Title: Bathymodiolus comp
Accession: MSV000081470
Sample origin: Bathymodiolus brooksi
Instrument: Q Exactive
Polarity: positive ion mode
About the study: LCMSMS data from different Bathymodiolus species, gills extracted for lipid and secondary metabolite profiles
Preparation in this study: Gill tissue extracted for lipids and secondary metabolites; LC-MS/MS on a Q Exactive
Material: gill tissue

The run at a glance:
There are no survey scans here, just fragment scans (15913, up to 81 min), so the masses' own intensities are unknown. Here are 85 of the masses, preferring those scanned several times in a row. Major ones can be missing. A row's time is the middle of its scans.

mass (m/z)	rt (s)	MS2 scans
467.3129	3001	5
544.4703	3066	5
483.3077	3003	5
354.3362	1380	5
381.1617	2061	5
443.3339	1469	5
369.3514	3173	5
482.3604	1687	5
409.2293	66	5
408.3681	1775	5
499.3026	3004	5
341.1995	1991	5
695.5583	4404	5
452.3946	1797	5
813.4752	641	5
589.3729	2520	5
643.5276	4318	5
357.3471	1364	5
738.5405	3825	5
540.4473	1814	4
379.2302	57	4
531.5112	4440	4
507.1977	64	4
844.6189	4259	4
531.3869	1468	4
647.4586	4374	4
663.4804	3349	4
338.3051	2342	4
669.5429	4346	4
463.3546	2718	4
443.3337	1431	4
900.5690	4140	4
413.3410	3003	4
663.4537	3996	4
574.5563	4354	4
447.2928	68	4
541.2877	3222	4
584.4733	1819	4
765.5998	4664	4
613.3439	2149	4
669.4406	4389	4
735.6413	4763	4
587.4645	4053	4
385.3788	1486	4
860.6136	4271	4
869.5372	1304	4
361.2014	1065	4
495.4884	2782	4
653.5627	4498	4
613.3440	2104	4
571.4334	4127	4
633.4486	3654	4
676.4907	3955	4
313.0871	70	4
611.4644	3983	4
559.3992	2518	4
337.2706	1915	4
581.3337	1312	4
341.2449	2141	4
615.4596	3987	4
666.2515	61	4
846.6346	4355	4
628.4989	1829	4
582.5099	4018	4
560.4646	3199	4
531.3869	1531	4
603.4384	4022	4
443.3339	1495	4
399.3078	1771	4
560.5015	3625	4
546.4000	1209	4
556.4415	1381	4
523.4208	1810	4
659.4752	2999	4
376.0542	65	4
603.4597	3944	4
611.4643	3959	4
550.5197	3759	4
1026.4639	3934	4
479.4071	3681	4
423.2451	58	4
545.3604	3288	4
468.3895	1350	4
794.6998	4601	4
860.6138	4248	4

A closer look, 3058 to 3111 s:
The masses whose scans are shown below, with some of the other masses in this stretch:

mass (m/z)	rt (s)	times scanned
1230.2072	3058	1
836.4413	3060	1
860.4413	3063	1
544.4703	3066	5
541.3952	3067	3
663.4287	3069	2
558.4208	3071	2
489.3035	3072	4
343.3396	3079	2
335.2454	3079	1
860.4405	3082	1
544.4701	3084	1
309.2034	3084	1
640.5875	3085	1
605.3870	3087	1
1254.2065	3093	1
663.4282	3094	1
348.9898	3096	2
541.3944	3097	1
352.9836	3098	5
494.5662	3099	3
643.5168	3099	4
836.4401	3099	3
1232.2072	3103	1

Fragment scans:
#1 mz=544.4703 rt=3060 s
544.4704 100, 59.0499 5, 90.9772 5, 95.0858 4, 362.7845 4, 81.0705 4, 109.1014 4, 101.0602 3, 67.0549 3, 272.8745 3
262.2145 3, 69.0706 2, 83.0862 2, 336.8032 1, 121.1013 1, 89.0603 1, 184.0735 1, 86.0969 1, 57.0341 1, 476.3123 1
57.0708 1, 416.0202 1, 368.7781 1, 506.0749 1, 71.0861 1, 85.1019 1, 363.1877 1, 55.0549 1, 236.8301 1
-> A weak lead: Cer 33:2;O2, C33H63NO3, [M+Na]+. (p = 0.55).
Annotated peaks:
544.4704 = C33H63NNaO3+ (precursor)
262.2145 = C15H29NNaO+
121.1013 = C9H13+
109.1014 = C8H13+
101.0602 = C5H9O2+
95.0858 = C7H11+
86.0969 = C5H12N+
85.1019 = C6H13+
83.0862 = C6H11+
81.0705 = C6H9+
71.0861 = C5H11+
69.0706 = C5H9+
67.0549 = C5H7+
59.0499 = C3H7O+
57.0708 = C4H9+
57.0341 = C3H5O+
55.0549 = C4H7+

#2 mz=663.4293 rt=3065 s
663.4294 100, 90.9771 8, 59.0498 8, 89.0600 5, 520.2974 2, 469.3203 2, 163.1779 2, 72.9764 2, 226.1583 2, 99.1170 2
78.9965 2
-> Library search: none. No formula scored well. Small ions: 99.1170 C7H15+, 89.0600 C4H9O2+.

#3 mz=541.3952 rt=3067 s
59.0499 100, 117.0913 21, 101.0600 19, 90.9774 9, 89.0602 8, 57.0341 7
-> [M+H]+ of C27H56O10; best candidate, uncertain: PPG (9), CC(O)COC(C)COC(C)COC(C)COC(C)COC(C)COC(C)COC(C)COC(C)CO. (p = 0.63). Class: Organooxygen compounds.
Ranked candidates for C27H56O10 [M+H]+:
PPG (9), CC(O)COC(C)COC(C)COC(C)COC(C)COC(C)COC(C)COC(C)COC(C)CO 0.63
none of these 0.37
Annotated peaks:
117.0913 = C6H13O2+
101.0600 = C5H9O2+
89.0602 = C4H9O2+
59.0499 = C3H7O+
57.0341 = C3H5O+

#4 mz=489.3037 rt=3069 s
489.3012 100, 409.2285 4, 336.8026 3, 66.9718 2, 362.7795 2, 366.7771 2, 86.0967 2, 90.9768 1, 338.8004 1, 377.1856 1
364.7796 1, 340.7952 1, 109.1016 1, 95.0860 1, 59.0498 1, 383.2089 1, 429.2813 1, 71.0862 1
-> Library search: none. No formula scored well. Small ions: 109.1016 C8H13+, 95.0860 C7H11+, 86.0967 C5H12N+, 71.0862 C5H11+, 59.0498 C3H7O+.

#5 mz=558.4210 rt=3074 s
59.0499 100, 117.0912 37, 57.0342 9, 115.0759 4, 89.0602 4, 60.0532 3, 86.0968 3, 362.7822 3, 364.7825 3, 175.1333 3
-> [M+NH4]+ of C27H56O10; best candidate, uncertain: PPG (9), CC(O)COC(C)COC(C)COC(C)COC(C)COC(C)COC(C)COC(C)COC(C)CO. (p = 0.58). Class: Organooxygen compounds.
Ranked candidates for C27H56O10 [M+NH4]+:
PPG (9), CC(O)COC(C)COC(C)COC(C)COC(C)COC(C)COC(C)COC(C)COC(C)CO 0.58
none of these 0.42
Annotated peaks:
117.0912 = C6H13O2+
115.0759 = C6H11O2+
59.0499 = C3H7O+
57.0342 = C3H5O+

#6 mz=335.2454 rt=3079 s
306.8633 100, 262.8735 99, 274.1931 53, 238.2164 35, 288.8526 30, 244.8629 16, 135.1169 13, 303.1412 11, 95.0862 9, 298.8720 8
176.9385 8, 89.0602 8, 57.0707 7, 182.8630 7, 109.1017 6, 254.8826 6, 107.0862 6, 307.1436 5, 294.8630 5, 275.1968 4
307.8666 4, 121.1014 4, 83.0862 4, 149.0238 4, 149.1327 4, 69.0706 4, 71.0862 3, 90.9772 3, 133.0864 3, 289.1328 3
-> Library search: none. No formula scored well. Small ions: 135.1169 C10H15+, 109.1017 C8H13+, 107.0862 C8H11+, 95.0862 C7H11+, 89.0602 C4H9O2+.

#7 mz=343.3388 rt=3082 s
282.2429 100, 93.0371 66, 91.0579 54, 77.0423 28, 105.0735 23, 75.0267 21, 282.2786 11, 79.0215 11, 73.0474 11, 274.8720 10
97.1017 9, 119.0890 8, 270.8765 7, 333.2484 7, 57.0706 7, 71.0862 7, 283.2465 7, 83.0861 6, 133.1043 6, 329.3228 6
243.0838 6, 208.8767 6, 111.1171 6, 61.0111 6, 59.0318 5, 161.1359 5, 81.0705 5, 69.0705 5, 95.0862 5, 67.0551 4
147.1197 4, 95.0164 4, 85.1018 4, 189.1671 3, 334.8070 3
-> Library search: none. No formula scored well. Small ions: 111.1171 C8H15+, 97.1017 C7H13+, 83.0861 C6H11+, 71.0862 C5H11+.

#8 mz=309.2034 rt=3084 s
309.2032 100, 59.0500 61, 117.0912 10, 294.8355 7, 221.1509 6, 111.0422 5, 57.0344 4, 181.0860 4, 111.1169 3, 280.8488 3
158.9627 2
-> Tentatively 2,2,4-Trimethyl-1,3-pentadienol diisobutyrate, CC(C)C(=O)OCC(C)(C)C(OC(=O)C(C)C)C(C)C or a related isomer (C16H30O4, [M+Na]+). (p = 0.61).
Ranked candidates for C16H30O4 [M+Na]+:
2,2,4-Trimethyl-1,3-pentadienol diisobutyrate, CC(C)C(=O)OCC(C)(C)C(OC(=O)C(C)C)C(C)C 0.30
none of these 0.70
Annotated peaks:
309.2032 = C16H30NaO4+ (precursor)
117.0912 = C6H13O2+
111.1169 = C8H15+
111.0422 = C4H8NaO2+
59.0500 = C3H7O+
57.0344 = C3H5O+

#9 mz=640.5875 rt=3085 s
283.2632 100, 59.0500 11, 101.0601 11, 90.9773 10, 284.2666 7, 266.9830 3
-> Tentative composition C39H78NO5+. (p = 0.79).
Ranked candidates for C39H78NO5 [M]+:
bis(2-hexadecanoyloxyethyl)-(2-hydroxyethyl)-methylazanium, CCCCCCCCCCCCCCCC(=O)OCC[N+](C)(CCO)CCOC(=O)CCCCCCCCCCCCCCC 0.11
none of these 0.89
Annotated peaks:
283.2632 = C18H35O2+
101.0601 = C5H9O2+
59.0500 = C3H7O+

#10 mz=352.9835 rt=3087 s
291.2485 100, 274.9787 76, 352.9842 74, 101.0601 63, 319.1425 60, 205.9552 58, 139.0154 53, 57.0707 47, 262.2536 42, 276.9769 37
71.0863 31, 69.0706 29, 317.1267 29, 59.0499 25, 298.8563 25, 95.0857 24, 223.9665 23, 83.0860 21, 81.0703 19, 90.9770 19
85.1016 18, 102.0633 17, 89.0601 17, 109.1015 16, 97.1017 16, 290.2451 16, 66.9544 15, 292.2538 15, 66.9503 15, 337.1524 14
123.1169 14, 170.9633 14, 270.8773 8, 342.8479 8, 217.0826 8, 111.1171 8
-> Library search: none. No formula scored well. Small ions: 123.1169 C9H15+, 111.1171 C8H15+, 109.1015 C8H13+, 101.0601 C5H9O2+, 97.1017 C7H13+, 95.0857 C7H11+, 89.0601 C4H9O2+, 85.1016 C6H13+, 83.0860 C6H11+, 81.0703 C6H9+.

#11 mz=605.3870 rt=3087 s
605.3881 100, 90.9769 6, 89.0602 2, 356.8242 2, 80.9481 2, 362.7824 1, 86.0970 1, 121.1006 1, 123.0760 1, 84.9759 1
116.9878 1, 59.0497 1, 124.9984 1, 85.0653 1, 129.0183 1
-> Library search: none. No formula scored well. Small ions: 89.0602 C4H9O2+, 86.0970 C5H12N+, 85.0653 C5H9O+, 59.0497 C3H7O+.

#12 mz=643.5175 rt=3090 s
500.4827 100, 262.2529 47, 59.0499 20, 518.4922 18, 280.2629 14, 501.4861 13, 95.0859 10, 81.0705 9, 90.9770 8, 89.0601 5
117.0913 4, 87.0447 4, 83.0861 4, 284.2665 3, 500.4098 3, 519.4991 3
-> Tentatively CCCCCCCCCC=CCCC=CC(O)C(COP(=O)(O)CCN)NC(=O)CCCCCCCCCCCCCCC or a related isomer (C36H71N2O5P, [M+H]+). (p = 0.52). Class: Sphingolipids.
Ranked candidates for C36H71N2O5P [M+H]+:
CCCCCCCCCC=CCCC=CC(O)C(COP(=O)(O)CCN)NC(=O)CCCCCCCCCCCCCCC 0.37
none of these 0.63
Annotated peaks:
500.4827 = C34H62NO+
262.2529 = C18H32N+
117.0913 = C6H13O2+
95.0859 = C7H11+
87.0447 = C4H7O2+
81.0705 = C6H9+
59.0499 = C3H7O+

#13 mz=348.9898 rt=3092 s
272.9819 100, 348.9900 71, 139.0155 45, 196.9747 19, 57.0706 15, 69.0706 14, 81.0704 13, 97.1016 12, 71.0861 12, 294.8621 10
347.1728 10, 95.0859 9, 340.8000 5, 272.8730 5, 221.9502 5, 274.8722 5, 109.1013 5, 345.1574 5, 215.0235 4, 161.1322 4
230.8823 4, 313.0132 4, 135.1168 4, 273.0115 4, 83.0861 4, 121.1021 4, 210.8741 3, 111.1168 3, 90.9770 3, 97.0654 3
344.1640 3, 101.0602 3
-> Ion formula C9H18Cl3NaO4P+; adduct and structure open.

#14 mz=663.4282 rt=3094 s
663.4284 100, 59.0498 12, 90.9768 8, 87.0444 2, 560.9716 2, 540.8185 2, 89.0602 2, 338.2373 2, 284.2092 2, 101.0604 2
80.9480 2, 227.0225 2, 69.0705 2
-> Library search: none. No formula scored well. Small ions: 101.0604 C5H9O2+, 89.0602 C4H9O2+, 87.0444 C4H7O2+, 69.0705 C5H9+, 59.0498 C3H7O+.

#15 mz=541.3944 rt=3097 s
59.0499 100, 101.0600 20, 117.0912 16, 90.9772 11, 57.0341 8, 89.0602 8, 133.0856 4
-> [M+H]+ of C27H56O10; best candidate, uncertain: PPG (9), CC(O)COC(C)COC(C)COC(C)COC(C)COC(C)COC(C)COC(C)COC(C)CO. (p = 0.63). Class: Organooxygen compounds.
Ranked candidates for C27H56O10 [M+H]+:
PPG (9), CC(O)COC(C)COC(C)COC(C)COC(C)COC(C)COC(C)COC(C)COC(C)CO 0.63
none of these 0.37
Annotated peaks:
117.0912 = C6H13O2+
101.0600 = C5H9O2+
89.0602 = C4H9O2+
59.0499 = C3H7O+
57.0341 = C3H5O+

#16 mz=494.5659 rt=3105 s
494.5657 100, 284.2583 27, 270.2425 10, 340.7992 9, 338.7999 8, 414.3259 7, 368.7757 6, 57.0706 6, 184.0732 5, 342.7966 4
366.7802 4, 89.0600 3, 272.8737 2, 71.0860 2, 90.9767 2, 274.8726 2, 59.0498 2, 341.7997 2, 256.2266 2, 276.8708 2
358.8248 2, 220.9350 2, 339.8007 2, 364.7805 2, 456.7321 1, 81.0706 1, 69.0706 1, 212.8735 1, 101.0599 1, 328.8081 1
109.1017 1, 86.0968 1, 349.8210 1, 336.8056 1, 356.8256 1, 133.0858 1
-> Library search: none. No formula scored well. Small ions: 101.0599 C5H9O2+, 89.0600 C4H9O2+, 71.0860 C5H11+, 69.0706 C5H9+.

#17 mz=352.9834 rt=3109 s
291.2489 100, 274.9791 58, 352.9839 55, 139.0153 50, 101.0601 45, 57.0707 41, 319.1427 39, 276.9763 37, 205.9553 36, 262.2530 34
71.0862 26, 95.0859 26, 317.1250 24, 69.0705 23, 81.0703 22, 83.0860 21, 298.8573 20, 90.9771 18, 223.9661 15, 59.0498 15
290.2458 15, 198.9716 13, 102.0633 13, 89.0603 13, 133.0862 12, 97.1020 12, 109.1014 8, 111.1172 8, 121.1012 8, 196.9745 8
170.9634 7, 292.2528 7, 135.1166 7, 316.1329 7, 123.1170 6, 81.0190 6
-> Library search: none. No formula scored well. Small ions: 133.0862 C6H13O3+, 123.1170 C9H15+, 121.1012 C9H13+, 111.1172 C8H15+, 109.1014 C8H13+, 101.0601 C5H9O2+, 95.0859 C7H11+, 89.0603 C4H9O2+, 83.0860 C6H11+, 81.0703 C6H9+, 71.0862 C5H11+, 69.0705 C5H9+, 59.0498 C3H7O+.

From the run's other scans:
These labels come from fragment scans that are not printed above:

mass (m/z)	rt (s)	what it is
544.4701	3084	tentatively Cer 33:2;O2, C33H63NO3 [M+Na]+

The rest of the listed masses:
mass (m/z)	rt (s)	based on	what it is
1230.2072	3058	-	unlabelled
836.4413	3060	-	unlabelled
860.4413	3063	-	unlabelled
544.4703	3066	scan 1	tentatively Cer 33:2;O2, C33H63NO3 [M+Na]+
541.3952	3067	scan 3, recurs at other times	tentatively PPG (9), C27H56O10 [M+H]+, usually a lab contaminant (perhaps background, or a peak's tail)
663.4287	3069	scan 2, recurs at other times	unlabelled (perhaps background, or a peak's tail)
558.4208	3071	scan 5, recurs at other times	tentatively PPG (9), C27H56O10 [M+NH4]+, usually a lab contaminant (perhaps background, or a peak's tail)
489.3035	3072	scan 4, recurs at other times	unlabelled (perhaps background, or a peak's tail)
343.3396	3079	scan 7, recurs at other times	unlabelled (perhaps background, or a peak's tail)
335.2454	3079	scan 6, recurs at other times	unlabelled (perhaps background, or a peak's tail)
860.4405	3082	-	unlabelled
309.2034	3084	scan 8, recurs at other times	tentatively 2,2,4-Trimethyl-1,3-pentadienol diisobutyrate or an isomer, C16H30O4 [M+Na]+, usually a lab contaminant (perhaps background, or a peak's tail)
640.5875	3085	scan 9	tentatively C39H78NO5+
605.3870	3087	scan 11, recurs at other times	unlabelled (perhaps background, or a peak's tail)
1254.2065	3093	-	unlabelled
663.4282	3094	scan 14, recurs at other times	unlabelled (perhaps background, or a peak's tail)
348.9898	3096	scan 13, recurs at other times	probably C9H18Cl3NaO4P+ (perhaps background, or a peak's tail)
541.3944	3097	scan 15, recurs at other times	tentatively PPG (9), C27H56O10 [M+H]+, usually a lab contaminant (perhaps background, or a peak's tail)
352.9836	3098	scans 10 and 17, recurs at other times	unlabelled (perhaps background, or a peak's tail)
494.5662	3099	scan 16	unlabelled
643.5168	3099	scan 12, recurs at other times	tentatively CCCCCCCCCC=CCCC=CC(O)C(COP(=O)(O)CCN)NC(=O)CCCCCCCCCCCCCCC or an isomer, C36H71N2O5P [M+H]+ (perhaps background, or a peak's tail)
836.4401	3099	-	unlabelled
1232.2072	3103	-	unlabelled